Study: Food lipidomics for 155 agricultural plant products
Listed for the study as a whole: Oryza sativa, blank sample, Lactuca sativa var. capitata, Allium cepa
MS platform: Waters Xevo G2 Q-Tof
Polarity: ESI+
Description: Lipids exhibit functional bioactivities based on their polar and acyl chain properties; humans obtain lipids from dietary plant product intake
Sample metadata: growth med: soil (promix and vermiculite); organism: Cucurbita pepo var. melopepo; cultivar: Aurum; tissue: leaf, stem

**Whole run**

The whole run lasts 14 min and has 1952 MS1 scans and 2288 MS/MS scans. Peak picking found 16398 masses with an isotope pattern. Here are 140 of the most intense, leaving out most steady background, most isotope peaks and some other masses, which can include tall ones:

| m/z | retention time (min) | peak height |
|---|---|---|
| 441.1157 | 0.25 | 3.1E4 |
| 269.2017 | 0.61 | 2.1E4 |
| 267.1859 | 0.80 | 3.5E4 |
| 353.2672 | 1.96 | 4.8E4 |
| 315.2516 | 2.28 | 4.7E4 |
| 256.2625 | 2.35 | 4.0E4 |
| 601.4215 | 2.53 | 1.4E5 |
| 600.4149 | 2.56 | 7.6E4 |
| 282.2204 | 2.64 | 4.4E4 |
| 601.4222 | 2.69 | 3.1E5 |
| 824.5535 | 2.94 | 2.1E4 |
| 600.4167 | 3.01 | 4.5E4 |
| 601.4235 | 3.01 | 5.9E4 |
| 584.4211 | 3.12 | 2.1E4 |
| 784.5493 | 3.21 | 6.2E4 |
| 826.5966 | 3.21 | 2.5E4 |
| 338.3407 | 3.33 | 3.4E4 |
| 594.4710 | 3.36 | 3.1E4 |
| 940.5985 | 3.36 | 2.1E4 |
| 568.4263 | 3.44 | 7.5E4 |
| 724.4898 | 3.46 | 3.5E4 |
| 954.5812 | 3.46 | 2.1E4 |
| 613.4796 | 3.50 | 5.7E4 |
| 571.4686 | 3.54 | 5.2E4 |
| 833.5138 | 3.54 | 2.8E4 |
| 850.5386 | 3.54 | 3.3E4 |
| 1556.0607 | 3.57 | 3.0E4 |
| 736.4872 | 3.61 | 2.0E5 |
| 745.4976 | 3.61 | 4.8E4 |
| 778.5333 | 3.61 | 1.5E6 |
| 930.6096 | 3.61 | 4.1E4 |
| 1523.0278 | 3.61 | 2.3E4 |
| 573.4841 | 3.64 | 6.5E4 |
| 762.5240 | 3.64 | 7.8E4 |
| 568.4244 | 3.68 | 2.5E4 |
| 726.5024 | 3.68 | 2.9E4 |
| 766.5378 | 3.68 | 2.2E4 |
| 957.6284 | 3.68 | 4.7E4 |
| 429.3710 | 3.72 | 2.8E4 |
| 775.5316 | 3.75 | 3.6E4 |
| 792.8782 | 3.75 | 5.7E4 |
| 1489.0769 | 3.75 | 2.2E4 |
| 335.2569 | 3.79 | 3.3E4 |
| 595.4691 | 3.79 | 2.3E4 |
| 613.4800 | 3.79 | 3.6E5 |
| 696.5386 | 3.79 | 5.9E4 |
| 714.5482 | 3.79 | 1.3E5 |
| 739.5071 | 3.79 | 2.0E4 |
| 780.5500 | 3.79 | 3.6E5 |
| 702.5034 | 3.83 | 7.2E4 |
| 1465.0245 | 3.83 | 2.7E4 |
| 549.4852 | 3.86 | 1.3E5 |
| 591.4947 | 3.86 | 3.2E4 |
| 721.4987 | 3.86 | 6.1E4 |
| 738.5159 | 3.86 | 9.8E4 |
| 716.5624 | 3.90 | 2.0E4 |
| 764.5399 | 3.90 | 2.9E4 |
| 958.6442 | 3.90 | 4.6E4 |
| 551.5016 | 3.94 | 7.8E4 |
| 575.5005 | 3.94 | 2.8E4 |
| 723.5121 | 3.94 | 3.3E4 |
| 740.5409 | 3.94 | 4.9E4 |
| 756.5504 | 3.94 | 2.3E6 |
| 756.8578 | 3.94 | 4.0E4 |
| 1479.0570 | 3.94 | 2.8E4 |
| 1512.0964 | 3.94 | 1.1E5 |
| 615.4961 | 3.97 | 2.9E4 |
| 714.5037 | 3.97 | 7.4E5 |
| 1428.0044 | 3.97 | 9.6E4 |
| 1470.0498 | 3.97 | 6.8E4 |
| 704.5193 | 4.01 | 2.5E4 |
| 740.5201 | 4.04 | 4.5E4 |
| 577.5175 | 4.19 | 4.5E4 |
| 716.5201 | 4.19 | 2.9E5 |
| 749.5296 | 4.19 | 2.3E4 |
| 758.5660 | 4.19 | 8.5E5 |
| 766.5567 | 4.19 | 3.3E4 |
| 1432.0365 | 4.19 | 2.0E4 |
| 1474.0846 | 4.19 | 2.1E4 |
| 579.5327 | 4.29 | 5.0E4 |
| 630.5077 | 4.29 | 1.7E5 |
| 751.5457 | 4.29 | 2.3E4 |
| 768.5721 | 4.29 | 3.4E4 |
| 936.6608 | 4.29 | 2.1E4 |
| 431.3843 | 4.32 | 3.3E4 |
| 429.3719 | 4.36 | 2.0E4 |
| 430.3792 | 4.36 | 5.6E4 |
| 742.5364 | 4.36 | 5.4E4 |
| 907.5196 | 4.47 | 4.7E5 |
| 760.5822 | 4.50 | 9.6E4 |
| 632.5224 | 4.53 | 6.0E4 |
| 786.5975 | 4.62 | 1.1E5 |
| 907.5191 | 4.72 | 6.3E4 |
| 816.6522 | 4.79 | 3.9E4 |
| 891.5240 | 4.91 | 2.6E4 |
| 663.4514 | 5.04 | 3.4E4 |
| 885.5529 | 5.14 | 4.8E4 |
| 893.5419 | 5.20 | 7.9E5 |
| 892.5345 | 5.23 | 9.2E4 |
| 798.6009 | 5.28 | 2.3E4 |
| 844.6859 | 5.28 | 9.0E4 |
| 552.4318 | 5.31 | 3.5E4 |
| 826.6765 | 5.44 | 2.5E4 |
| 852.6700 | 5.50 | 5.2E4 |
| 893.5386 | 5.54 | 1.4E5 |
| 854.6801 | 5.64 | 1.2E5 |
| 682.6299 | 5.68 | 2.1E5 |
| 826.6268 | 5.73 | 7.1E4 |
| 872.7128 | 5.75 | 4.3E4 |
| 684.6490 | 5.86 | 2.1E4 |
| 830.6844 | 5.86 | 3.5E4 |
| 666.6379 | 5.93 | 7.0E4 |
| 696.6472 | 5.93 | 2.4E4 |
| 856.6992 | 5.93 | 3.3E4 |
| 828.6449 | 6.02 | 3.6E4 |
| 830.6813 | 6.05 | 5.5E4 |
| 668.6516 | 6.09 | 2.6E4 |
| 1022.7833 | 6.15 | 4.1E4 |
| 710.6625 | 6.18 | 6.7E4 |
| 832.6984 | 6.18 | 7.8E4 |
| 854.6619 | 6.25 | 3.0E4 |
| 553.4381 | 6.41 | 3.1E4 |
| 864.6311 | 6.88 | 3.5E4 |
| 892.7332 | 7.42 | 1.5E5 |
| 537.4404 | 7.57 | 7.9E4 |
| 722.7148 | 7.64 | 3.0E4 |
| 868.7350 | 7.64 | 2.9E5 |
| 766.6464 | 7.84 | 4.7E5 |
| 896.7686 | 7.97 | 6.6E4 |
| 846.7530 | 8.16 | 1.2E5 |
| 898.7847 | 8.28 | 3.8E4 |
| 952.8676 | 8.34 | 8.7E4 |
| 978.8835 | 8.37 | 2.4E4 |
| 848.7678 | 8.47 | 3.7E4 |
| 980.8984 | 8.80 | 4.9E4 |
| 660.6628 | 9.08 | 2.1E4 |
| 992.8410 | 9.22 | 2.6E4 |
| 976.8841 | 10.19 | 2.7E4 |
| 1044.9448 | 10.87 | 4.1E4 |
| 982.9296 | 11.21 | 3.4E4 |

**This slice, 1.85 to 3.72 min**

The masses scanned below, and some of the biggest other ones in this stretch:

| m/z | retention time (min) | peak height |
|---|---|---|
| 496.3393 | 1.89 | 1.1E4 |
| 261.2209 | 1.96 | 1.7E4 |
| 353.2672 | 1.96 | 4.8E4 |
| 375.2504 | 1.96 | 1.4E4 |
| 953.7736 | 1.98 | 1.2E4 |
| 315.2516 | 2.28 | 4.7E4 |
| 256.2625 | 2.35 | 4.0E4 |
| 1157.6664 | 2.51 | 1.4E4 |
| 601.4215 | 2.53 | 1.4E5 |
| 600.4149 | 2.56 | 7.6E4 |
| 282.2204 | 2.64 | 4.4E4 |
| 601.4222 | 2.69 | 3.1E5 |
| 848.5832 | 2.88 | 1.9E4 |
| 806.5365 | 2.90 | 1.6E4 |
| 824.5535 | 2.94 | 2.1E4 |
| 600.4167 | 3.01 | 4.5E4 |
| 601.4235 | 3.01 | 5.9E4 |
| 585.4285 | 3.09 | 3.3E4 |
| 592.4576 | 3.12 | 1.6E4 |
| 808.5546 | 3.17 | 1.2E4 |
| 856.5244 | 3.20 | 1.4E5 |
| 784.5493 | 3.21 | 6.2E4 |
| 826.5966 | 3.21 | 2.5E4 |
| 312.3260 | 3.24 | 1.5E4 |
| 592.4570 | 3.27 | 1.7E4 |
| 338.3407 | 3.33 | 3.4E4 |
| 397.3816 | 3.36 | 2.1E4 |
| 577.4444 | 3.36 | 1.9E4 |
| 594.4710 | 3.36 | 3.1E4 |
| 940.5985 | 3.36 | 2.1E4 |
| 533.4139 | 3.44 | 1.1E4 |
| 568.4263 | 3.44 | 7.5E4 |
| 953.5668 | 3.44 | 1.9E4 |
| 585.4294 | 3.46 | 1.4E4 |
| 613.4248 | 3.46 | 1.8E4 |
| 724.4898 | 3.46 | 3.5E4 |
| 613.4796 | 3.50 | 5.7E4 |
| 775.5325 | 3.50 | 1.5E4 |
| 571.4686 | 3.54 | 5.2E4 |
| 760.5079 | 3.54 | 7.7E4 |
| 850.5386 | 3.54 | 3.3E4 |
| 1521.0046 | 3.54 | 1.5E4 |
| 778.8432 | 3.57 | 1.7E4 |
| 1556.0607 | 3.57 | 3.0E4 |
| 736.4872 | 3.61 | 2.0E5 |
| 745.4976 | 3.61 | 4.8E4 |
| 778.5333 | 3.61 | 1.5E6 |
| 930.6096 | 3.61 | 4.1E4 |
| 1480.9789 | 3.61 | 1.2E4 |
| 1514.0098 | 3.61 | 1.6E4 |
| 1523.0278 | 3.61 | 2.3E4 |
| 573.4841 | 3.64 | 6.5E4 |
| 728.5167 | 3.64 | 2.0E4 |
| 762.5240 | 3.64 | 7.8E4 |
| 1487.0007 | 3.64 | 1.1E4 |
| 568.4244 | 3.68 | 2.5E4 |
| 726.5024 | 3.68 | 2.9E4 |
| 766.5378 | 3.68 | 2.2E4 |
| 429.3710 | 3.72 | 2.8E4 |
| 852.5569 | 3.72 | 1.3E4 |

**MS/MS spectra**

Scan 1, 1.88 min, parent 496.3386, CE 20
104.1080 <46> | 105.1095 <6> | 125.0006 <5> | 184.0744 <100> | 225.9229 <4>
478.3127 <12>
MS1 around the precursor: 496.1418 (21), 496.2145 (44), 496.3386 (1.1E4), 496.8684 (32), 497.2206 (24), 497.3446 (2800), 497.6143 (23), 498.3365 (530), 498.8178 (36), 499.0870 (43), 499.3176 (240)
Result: Fragments are those of a lysophosphatidylcholine. Mass fits LPC 16:0, C24H50NO7P, as [M+H]+.
Peak formulas, by exact mass:
- m/z 125.0006 C2H6O4P+
- m/z 104.1080 C5H14NO+

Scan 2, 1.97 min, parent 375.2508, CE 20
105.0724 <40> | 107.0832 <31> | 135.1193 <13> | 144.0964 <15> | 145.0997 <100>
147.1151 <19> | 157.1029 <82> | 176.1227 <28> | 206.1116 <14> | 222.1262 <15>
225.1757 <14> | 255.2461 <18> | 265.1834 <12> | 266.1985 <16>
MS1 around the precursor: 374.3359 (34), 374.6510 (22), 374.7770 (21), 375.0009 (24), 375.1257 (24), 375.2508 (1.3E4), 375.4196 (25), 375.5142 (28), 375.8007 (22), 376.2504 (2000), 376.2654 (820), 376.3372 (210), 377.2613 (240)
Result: Composition C21H36NaO4+; not identified further. This ion alone may not settle the call.
Peak formulas, by exact mass:
- m/z 157.1029 C12H13+

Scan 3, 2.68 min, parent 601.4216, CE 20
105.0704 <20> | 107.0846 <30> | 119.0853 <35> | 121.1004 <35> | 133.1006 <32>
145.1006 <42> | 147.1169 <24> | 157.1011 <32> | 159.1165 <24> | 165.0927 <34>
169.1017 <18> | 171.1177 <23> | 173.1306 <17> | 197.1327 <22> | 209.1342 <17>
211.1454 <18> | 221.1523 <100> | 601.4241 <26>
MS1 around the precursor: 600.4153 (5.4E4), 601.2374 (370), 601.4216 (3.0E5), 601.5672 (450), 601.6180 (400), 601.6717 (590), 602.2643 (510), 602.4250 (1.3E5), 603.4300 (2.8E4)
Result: Composition C40H57O4+; not identified further. Likely class: Prenol lipids.
Peak formulas, by exact mass:
- m/z 601.4241 C40H57O4+ (precursor)
- m/z 221.1523 C14H21O2+
- m/z 209.1342 C16H17+
- m/z 197.1327 C15H17+
- m/z 173.1306 C13H17+
- m/z 171.1177 C13H15+
- m/z 169.1017 C13H13+
- m/z 165.0927 C10H13O2+
- m/z 159.1165 C12H15+
- m/z 157.1011 C12H13+
- m/z 147.1169 C11H15+
- m/z 145.1006 C11H13+
- m/z 133.1006 C10H13+
- m/z 119.0853 C9H11+
- m/z 107.0846 C8H11+
- m/z 105.0704 C8H9+

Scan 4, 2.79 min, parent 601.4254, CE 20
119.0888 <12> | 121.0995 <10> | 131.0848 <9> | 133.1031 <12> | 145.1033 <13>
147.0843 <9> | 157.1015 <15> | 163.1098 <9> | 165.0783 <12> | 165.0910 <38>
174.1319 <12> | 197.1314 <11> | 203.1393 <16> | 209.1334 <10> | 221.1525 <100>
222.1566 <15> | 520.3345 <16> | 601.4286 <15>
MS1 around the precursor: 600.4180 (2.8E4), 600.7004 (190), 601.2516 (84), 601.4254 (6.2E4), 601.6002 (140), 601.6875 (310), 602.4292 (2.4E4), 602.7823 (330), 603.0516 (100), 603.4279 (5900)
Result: Composition C40H57O4+; not identified further. Likely class: Prenol lipids.
Peak formulas, by exact mass:
- m/z 601.4286 C40H57O4+ (precursor)
- m/z 221.1525 C14H21O2+
- m/z 209.1334 C16H17+
- m/z 197.1314 C15H17+
- m/z 165.0910 C10H13O2+
- m/z 157.1015 C12H13+
- m/z 131.0848 C10H11+

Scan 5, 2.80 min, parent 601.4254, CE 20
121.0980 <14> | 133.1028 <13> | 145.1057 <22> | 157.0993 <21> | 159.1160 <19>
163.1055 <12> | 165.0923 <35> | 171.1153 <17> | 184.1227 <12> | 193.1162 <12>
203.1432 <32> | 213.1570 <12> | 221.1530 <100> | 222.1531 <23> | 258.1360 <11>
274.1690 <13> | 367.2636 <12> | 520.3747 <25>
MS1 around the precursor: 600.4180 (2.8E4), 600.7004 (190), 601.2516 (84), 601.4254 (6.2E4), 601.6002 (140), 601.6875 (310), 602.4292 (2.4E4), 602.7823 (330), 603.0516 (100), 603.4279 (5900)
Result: Composition C40H57O4+; not identified further. Likely class: Prenol lipids.
Peak formulas, by exact mass:
- m/z 367.2636 C25H35O2+
- m/z 221.1530 C14H21O2+
- m/z 203.1432 C14H19O+
- m/z 171.1153 C13H15+
- m/z 165.0923 C10H13O2+
- m/z 159.1160 C12H15+
- m/z 133.1028 C10H13+

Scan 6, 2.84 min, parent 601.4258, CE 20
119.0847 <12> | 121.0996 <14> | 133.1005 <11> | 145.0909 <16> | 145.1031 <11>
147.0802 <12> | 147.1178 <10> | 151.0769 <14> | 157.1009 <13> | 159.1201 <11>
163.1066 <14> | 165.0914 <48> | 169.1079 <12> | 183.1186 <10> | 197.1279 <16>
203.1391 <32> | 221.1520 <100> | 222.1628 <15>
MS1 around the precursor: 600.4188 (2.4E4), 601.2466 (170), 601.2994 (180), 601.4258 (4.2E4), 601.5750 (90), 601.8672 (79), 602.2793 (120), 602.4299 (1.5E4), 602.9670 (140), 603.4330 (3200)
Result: Composition C40H57O4+; not identified further.
Peak formulas, by exact mass:
- m/z 221.1520 C14H21O2+
- m/z 183.1186 C14H15+
- m/z 165.0914 C10H13O2+
- m/z 157.1009 C12H13+
- m/z 151.0769 C9H11O2+
- m/z 147.1178 C11H15+
- m/z 147.0802 C10H11O+
- m/z 133.1005 C10H13+
- m/z 119.0847 C9H11+

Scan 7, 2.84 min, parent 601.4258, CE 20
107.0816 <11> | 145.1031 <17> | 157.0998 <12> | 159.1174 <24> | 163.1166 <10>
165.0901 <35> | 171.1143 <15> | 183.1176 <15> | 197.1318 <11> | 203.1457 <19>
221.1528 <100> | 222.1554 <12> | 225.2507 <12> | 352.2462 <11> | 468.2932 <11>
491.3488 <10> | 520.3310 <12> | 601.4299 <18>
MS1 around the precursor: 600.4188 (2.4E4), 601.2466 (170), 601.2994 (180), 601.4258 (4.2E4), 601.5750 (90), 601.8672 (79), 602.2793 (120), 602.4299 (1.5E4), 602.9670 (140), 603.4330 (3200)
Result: Composition C40H57O4+; not identified further.
Peak formulas, by exact mass:
- m/z 601.4299 C40H57O4+ (precursor)
- m/z 491.3488 C33H47O3+
- m/z 221.1528 C14H21O2+
- m/z 197.1318 C15H17+
- m/z 183.1176 C14H15+
- m/z 165.0901 C10H13O2+
- m/z 159.1174 C12H15+
- m/z 157.0998 C12H13+

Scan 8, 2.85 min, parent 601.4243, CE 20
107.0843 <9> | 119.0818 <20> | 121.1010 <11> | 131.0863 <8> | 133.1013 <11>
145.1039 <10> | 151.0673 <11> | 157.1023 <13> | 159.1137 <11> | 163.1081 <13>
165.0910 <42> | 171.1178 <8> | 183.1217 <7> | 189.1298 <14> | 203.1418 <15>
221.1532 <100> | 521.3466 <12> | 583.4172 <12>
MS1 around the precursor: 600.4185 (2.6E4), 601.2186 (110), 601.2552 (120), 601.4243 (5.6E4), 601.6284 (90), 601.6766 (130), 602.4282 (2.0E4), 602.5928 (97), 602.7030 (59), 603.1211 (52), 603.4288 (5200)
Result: Composition C40H57O4+; not identified further. Likely class: Prenol lipids.
Peak formulas, by exact mass:
- m/z 583.4172 C40H55O3+ (loss of H2O)
- m/z 521.3466 C37H45O2+
- m/z 221.1532 C14H21O2+
- m/z 203.1418 C14H19O+
- m/z 171.1178 C13H15+
- m/z 165.0910 C10H13O2+
- m/z 157.1023 C12H13+
- m/z 133.1013 C10H13+
- m/z 131.0863 C10H11+
- m/z 107.0843 C8H11+

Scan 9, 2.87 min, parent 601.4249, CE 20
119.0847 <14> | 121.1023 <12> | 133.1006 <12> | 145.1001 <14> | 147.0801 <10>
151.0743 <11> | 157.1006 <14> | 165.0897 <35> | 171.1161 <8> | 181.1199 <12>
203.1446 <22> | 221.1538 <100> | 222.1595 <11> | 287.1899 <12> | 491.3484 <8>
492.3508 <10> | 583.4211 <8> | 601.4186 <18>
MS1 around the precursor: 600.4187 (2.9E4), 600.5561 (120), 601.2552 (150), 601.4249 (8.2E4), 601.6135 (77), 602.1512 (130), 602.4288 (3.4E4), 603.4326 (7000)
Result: Composition C40H57O4+; not identified further. Likely class: Prenol lipids.
Peak formulas, by exact mass:
- m/z 601.4186 C40H57O4+ (precursor)
- m/z 583.4211 C40H55O3+ (loss of H2O)
- m/z 491.3484 C33H47O3+
- m/z 221.1538 C14H21O2+
- m/z 203.1446 C14H19O+
- m/z 171.1161 C13H15+
- m/z 165.0897 C10H13O2+
- m/z 157.1006 C12H13+
- m/z 151.0743 C9H11O2+
- m/z 147.0801 C10H11O+
- m/z 145.1001 C11H13+
- m/z 133.1006 C10H13+
- m/z 119.0847 C9H11+

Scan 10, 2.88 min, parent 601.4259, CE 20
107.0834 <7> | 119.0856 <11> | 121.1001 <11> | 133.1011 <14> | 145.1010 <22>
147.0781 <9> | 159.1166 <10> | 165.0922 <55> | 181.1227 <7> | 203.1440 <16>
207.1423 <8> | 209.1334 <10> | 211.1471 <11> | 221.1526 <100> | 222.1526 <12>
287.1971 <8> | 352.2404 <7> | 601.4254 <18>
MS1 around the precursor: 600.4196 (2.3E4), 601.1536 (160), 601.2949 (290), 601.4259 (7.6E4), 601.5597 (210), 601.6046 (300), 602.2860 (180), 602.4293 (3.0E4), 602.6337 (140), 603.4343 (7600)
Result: Composition C40H57O4+; not identified further. Likely class: Prenol lipids.
Peak formulas, by exact mass:
- m/z 601.4254 C40H57O4+ (precursor)
- m/z 221.1526 C14H21O2+
- m/z 211.1471 C16H19+
- m/z 209.1334 C16H17+
- m/z 203.1440 C14H19O+
- m/z 181.1227 C11H17O2+
- m/z 165.0922 C10H13O2+
- m/z 159.1166 C12H15+
- m/z 145.1010 C11H13+
- m/z 133.1011 C10H13+
- m/z 119.0856 C9H11+

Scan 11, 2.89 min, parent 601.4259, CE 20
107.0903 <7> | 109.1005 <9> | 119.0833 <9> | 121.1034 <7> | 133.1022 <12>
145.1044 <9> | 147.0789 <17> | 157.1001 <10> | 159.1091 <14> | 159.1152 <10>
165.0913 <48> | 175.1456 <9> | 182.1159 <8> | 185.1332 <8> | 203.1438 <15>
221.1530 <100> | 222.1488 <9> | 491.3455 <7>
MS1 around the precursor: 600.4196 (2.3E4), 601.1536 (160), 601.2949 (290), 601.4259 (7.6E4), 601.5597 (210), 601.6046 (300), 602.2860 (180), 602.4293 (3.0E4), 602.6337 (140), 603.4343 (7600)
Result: Composition C40H57O4+; not identified further. Likely class: Prenol lipids.
Peak formulas, by exact mass:
- m/z 221.1530 C14H21O2+
- m/z 203.1438 C14H19O+
- m/z 185.1332 C14H17+
- m/z 165.0913 C10H13O2+
- m/z 159.1152 C12H15+
- m/z 157.1001 C12H13+
- m/z 147.0789 C10H11O+
- m/z 133.1022 C10H13+
- m/z 109.1005 C8H13+

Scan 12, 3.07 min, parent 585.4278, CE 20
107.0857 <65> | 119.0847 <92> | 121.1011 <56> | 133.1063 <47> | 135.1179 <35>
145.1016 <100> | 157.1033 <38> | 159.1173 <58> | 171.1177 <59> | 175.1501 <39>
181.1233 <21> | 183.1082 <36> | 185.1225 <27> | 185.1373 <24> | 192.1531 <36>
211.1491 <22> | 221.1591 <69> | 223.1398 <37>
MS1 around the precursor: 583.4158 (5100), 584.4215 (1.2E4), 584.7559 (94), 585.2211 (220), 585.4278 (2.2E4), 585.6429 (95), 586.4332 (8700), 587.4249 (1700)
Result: Composition C40H57O3+; not identified further. Likely class: Prenol lipids.
Peak formulas, by exact mass:
- m/z 211.1491 C16H19+
- m/z 181.1233 C11H17O2+
- m/z 175.1501 C13H19+
- m/z 171.1177 C13H15+
- m/z 159.1173 C12H15+
- m/z 145.1016 C11H13+
- m/z 135.1179 C10H15+
- m/z 119.0847 C9H11+
- m/z 107.0857 C8H11+

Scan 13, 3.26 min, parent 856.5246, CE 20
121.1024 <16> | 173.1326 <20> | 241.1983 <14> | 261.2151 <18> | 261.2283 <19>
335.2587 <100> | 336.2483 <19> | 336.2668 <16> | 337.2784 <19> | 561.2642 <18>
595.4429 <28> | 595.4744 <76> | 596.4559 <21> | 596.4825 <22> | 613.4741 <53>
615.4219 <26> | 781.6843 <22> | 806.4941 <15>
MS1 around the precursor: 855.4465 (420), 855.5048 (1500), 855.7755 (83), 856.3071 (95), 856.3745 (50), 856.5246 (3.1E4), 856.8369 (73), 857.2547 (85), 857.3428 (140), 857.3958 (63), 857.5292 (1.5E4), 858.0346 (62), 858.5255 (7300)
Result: Level 4: C45H78NO12S+.
Peak formulas, by exact mass:
- m/z 806.4941 C44H72NO10S+
- m/z 615.4219 C37H59O7+
- m/z 336.2668 C24H34N+
- m/z 241.1983 C15H29S+
- m/z 173.1326 C13H17+

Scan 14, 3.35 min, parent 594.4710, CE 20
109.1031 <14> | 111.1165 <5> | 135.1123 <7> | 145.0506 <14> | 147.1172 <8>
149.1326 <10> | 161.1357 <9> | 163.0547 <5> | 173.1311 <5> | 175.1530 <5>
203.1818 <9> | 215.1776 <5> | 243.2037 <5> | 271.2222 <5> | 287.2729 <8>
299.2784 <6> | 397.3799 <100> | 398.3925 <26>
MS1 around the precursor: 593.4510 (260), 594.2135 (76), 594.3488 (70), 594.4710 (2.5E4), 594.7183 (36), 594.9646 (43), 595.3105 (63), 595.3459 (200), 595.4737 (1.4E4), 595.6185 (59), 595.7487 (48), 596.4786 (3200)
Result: Ion C35H64NO6+, likely [M+NH4]+ of C35H60O6; structure open. Likely class: Steroids and steroid derivatives.
Peak formulas, by exact mass:
- m/z 397.3799 C29H49+
- m/z 287.2729 C21H35+
- m/z 215.1776 C16H23+
- m/z 173.1311 C13H17+
- m/z 163.0547 C13H7+
- m/z 149.1326 C11H17+
- m/z 147.1172 C11H15+
- m/z 145.0506 C6H9O4+
- m/z 111.1165 C8H15+
Chance of each structure for C35H60O6 [M+NH4]+:
- Daucosterol, CCC(CCC(C)C1CCC2C3CC=C4CC(OC5OC(CO)C(O)C(O)C5O)CCC4(C)C3CCC12C)C(C)C 35%
- CCC(CCC(C)C1CCC2C3CC=C4C(OC5OC(CO)C(O)C(O)C5O)CCCC4(C)C3CCC12C)C(C)C 4%
- CCC(CCC(C)C1CCC2C3CC=C4CC(OC5OC(O)C(O)C(O)C5CO)CCC4(C)C3CCC12C)C(C)C 3%
- CCC(CCC(C)C1CCC2C3CC=C4CC(OC5C(O)C(O)OC(CO)C5O)CCC4(C)C3CCC12C)C(C)C 3%
- something else 55%

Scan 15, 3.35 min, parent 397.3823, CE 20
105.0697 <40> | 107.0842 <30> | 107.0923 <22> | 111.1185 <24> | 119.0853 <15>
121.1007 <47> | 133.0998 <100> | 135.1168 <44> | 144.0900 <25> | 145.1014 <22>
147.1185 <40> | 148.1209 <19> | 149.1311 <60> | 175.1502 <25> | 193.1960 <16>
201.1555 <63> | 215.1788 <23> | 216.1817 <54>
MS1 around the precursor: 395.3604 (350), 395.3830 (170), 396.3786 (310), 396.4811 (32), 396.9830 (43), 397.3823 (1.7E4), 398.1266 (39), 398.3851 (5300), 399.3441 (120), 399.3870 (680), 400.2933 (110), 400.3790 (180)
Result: Elutes with scan 14, which has this ion among its fragments, so it may be a piece broken off in the ion source. From this scan alone: Composition C29H49+; not identified further. May be an in-source fragment.
Peak formulas, by exact mass:
- m/z 215.1788 C16H23+
- m/z 193.1960 C14H25+
- m/z 149.1311 C11H17+
- m/z 147.1185 C11H15+
- m/z 145.1014 C11H13+
- m/z 135.1168 C10H15+
- m/z 133.0998 C10H13+
- m/z 119.0853 C9H11+
- m/z 111.1185 C8H15+
- m/z 107.0842 C8H11+
- m/z 105.0697 C8H9+

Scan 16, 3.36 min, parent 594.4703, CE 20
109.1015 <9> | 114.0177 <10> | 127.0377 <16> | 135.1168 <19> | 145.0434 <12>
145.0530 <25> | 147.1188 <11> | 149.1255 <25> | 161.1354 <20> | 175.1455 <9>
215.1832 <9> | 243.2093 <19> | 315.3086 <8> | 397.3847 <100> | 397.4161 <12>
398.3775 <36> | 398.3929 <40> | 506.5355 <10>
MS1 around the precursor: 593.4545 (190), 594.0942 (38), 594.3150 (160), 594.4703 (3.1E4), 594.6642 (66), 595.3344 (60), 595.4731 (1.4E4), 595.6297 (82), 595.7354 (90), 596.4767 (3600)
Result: Composition C35H64NO6+; not identified further.
Peak formulas, by exact mass:
- m/z 398.3775 C28H48N+
- m/z 397.3847 C29H49+
- m/z 243.2093 C18H27+
- m/z 135.1168 C10H15+
- m/z 127.0377 C6H7O3+
- m/z 109.1015 C8H13+

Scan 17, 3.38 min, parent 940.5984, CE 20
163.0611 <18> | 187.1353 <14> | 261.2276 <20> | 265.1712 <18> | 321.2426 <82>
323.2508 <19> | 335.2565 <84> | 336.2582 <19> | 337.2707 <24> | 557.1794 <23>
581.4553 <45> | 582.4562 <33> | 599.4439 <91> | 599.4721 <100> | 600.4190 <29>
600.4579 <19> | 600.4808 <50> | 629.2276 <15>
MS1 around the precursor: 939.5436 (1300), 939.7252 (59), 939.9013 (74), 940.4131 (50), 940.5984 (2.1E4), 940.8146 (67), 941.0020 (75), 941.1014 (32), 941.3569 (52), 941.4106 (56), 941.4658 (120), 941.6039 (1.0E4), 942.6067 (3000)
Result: Precursor ion composition C50H86NO15+; no structure assigned.
Peak formulas, by exact mass:
- m/z 600.4808 C34H66NO7+
- m/z 600.4579 C37H62NO5+
- m/z 599.4721 C38H63O5+
- m/z 581.4553 C38H61O4+
- m/z 337.2707 C21H37O3+
- m/z 335.2565 C21H35O3+
- m/z 321.2426 C20H33O3+
- m/z 163.0611 C6H11O5+

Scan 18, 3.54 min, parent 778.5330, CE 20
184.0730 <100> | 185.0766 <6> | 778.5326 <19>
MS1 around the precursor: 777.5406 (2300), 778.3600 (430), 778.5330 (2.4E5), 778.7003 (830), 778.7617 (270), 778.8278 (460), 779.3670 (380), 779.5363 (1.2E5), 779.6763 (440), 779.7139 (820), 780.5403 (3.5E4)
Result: Ion C44H77NO8P+, likely [M+H]+ of C44H76NO8P; structure open. Likely class: Glycerophospholipids.
Peak formulas, by exact mass:
- m/z 778.5326 C44H77NO8P+ (precursor)
- m/z 184.0730 C5H15NO4P+

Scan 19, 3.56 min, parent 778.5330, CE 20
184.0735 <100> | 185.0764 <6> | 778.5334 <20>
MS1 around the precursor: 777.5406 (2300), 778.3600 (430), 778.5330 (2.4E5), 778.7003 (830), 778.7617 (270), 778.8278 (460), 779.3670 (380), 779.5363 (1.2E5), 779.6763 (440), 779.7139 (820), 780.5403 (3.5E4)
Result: phosphatidylcholine; PC 36:6; C44H76NO8P; [M+H]+. Only the total of carbons and double bonds is known.
Peak formulas, by exact mass:
- m/z 778.5334 C44H77NO8P+ (precursor)
- m/z 184.0735 C5H15NO4P+

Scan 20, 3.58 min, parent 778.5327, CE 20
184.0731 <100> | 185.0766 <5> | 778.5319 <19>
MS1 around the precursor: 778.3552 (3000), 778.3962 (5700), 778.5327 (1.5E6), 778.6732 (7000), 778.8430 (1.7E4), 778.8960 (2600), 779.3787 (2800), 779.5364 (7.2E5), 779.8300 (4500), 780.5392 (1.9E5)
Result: PC 36:6, C44H76NO8P, [M+H]+; phosphatidylcholine by its class-specific fragments.
Peak formulas, by exact mass:
- m/z 778.5319 C44H77NO8P+ (precursor)
- m/z 184.0731 C5H15NO4P+

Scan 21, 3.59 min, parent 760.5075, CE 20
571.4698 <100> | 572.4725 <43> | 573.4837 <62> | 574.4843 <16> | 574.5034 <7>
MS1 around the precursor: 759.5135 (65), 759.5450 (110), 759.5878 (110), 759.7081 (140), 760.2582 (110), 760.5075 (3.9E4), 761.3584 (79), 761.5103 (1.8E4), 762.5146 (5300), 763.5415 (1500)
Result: Lipid: PG 34:4 (C40H71O10P, [M+NH4]+). Sum composition; the individual chains are not resolved.
Peak formulas, by exact mass:
- m/z 574.5034 C33H68NO6+

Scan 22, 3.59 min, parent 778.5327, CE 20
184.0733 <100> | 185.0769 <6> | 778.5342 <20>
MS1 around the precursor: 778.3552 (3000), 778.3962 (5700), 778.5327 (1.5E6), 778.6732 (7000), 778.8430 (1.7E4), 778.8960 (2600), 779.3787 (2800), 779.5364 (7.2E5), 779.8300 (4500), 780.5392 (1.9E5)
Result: phosphatidylcholine; PC 36:6; C44H76NO8P; [M+H]+.
Peak formulas, by exact mass:
- m/z 778.5342 C44H77NO8P+ (precursor)
- m/z 184.0733 C5H15NO4P+

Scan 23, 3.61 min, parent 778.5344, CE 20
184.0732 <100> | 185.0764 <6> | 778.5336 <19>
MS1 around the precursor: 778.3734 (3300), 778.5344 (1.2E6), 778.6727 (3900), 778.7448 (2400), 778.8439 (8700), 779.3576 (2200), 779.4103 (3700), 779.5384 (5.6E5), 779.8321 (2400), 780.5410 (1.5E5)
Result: Ion C44H77NO8P+, likely [M+H]+ of C44H76NO8P; structure open. Likely class: Glycerophospholipids.
Peak formulas, by exact mass:
- m/z 778.5336 C44H77NO8P+ (precursor)
- m/z 184.0732 C5H15NO4P+

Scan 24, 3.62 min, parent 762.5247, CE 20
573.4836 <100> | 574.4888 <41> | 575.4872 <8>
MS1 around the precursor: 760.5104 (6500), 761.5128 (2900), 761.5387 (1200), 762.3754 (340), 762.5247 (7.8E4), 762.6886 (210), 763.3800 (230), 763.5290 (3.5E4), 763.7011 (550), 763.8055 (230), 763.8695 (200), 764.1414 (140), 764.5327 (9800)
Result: Fragments are those of a phosphatidylglycerol (or its isomer BMP). Mass fits PG 34:3, C40H73O10P, as [M+NH4]+. Sum composition; the individual chains are not resolved.

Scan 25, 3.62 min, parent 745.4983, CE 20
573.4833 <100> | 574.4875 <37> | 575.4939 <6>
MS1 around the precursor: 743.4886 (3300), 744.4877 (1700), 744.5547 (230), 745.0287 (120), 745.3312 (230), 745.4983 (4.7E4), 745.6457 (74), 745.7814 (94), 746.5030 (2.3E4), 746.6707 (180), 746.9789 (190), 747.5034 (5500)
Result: Appears at about the same time as scan 24, and the two masses fit one molecule, C40H73O10P, as [M+NH4]+ there and [M+H]+ here. The ion is then C40H74O10P+.

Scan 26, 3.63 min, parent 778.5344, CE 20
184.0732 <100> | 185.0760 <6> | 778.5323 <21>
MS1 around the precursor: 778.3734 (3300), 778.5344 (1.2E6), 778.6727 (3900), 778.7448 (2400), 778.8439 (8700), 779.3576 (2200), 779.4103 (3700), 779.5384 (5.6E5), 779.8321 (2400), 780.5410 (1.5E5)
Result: Lipid: PC 36:6 (C44H76NO8P, [M+H]+).
Peak formulas, by exact mass:
- m/z 778.5323 C44H77NO8P+ (precursor)
- m/z 184.0732 C5H15NO4P+

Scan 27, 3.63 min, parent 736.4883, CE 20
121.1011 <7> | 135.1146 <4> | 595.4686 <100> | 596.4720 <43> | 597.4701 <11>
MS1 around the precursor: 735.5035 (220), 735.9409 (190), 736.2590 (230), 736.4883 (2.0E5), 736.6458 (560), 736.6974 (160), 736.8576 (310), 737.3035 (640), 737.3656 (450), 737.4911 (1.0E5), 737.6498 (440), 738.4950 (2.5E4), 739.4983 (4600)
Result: Level 3: PE 36:6 | C41H70NO8P | [M+H]+. Sum composition; the individual chains are not resolved.

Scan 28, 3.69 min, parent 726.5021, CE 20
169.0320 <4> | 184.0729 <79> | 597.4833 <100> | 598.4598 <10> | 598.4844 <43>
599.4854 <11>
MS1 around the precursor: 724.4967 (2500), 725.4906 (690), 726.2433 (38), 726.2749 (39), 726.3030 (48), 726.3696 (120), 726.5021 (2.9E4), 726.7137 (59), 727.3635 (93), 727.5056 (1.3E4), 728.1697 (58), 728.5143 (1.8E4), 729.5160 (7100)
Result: Level 3: PC 32:4 | C40H72NO8P | [M+H]+.
Peak formulas, by exact mass:
- m/z 598.4598 C34H65NO5P+
- m/z 184.0729 C5H15NO4P+

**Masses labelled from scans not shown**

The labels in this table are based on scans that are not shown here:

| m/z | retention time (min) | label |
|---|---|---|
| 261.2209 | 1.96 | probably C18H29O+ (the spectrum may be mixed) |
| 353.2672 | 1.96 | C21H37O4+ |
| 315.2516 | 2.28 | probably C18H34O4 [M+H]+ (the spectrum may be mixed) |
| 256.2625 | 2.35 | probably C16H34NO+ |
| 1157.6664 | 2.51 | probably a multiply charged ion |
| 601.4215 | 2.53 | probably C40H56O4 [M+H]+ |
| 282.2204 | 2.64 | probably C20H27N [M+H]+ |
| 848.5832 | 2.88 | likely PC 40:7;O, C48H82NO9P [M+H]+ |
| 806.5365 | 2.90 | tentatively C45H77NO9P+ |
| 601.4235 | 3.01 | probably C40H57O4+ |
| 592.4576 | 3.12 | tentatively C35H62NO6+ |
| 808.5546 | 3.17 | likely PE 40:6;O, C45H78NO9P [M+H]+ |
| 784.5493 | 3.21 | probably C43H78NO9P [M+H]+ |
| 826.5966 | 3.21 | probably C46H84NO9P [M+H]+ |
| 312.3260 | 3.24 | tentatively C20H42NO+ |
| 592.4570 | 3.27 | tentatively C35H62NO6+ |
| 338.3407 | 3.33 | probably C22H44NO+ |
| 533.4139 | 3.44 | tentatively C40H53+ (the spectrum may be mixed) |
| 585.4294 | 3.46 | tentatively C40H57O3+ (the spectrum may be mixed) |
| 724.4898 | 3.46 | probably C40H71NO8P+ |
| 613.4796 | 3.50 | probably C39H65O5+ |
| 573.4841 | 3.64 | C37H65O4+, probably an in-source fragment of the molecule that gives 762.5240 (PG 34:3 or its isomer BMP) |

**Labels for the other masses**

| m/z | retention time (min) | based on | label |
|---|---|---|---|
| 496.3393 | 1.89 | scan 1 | LPC 16:0, C24H50NO7P [M+H]+ |
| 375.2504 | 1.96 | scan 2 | probably C21H36NaO4+ |
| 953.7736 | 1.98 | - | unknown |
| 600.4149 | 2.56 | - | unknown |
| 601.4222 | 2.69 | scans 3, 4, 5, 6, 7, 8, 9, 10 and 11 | C40H57O4+ |
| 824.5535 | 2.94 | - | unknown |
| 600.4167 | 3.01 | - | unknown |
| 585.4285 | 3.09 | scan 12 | C40H57O3+ |
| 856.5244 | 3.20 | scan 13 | C45H78NO12S+ |
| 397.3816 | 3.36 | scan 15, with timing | C29H49+, probably an in-source fragment of the molecule that gives 594.4710 (C35H60O6) |
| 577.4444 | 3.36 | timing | probably [M+H]+ of the molecule that gives 594.4710 (C35H60O6) |
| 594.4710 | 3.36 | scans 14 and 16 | probably C35H60O6 [M+NH4]+ |
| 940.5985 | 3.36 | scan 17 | C50H86NO15+ |
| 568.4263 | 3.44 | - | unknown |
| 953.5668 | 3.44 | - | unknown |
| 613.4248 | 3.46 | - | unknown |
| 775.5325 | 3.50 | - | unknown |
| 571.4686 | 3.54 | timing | probably an in-source fragment of the molecule that gives 760.5079 (PG 34:4 or its isomer BMP) |
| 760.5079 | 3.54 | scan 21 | PG 34:4 or its isomer BMP, C40H71O10P [M+NH4]+ |
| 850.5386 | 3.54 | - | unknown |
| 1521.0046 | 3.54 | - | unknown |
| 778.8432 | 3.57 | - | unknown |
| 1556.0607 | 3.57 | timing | probably [2M+H]+ of the molecule that gives 778.5333 (PC 36:6) |
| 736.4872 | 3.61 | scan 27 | PE 36:6, C41H70NO8P [M+H]+ |
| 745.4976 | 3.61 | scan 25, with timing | probably [M+H]+ of the molecule that gives 762.5240 (PG 34:3 or its isomer BMP) |
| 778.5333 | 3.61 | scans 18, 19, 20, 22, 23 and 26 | PC 36:6, C44H76NO8P [M+H]+ |
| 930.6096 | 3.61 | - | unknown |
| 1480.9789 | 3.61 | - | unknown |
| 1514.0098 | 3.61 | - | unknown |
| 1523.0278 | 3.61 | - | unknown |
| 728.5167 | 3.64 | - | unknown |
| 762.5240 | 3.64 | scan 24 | PG 34:3 or its isomer BMP, C40H73O10P [M+NH4]+ |
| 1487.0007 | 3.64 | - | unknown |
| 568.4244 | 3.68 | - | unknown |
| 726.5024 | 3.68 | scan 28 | PC 32:4, C40H72NO8P [M+H]+ |
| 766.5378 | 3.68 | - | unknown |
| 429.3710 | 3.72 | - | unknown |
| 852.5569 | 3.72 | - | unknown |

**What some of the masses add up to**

- At 3.36 min, 3 masses probably come from one molecule, C35H60O6: 594.4710 [M+NH4]+, 577.4444 [M+H]+ and 397.3816 fragment.
- At 3.54 min, 2 masses probably come from one molecule, PG 34:4 or its isomer BMP (C40H71O10P): 760.5079 [M+NH4]+ and 571.4686 fragment.
- At 3.61 min, 2 masses probably come from one molecule, PC 36:6 (C44H76NO8P): 778.5333 [M+H]+ and 1556.0607 [2M+H]+.
- At 3.64 min, 3 masses probably come from one molecule, PG 34:3 or its isomer BMP (C40H73O10P): 762.5240 [M+NH4]+, 745.4976 [M+H]+ and 573.4841 fragment.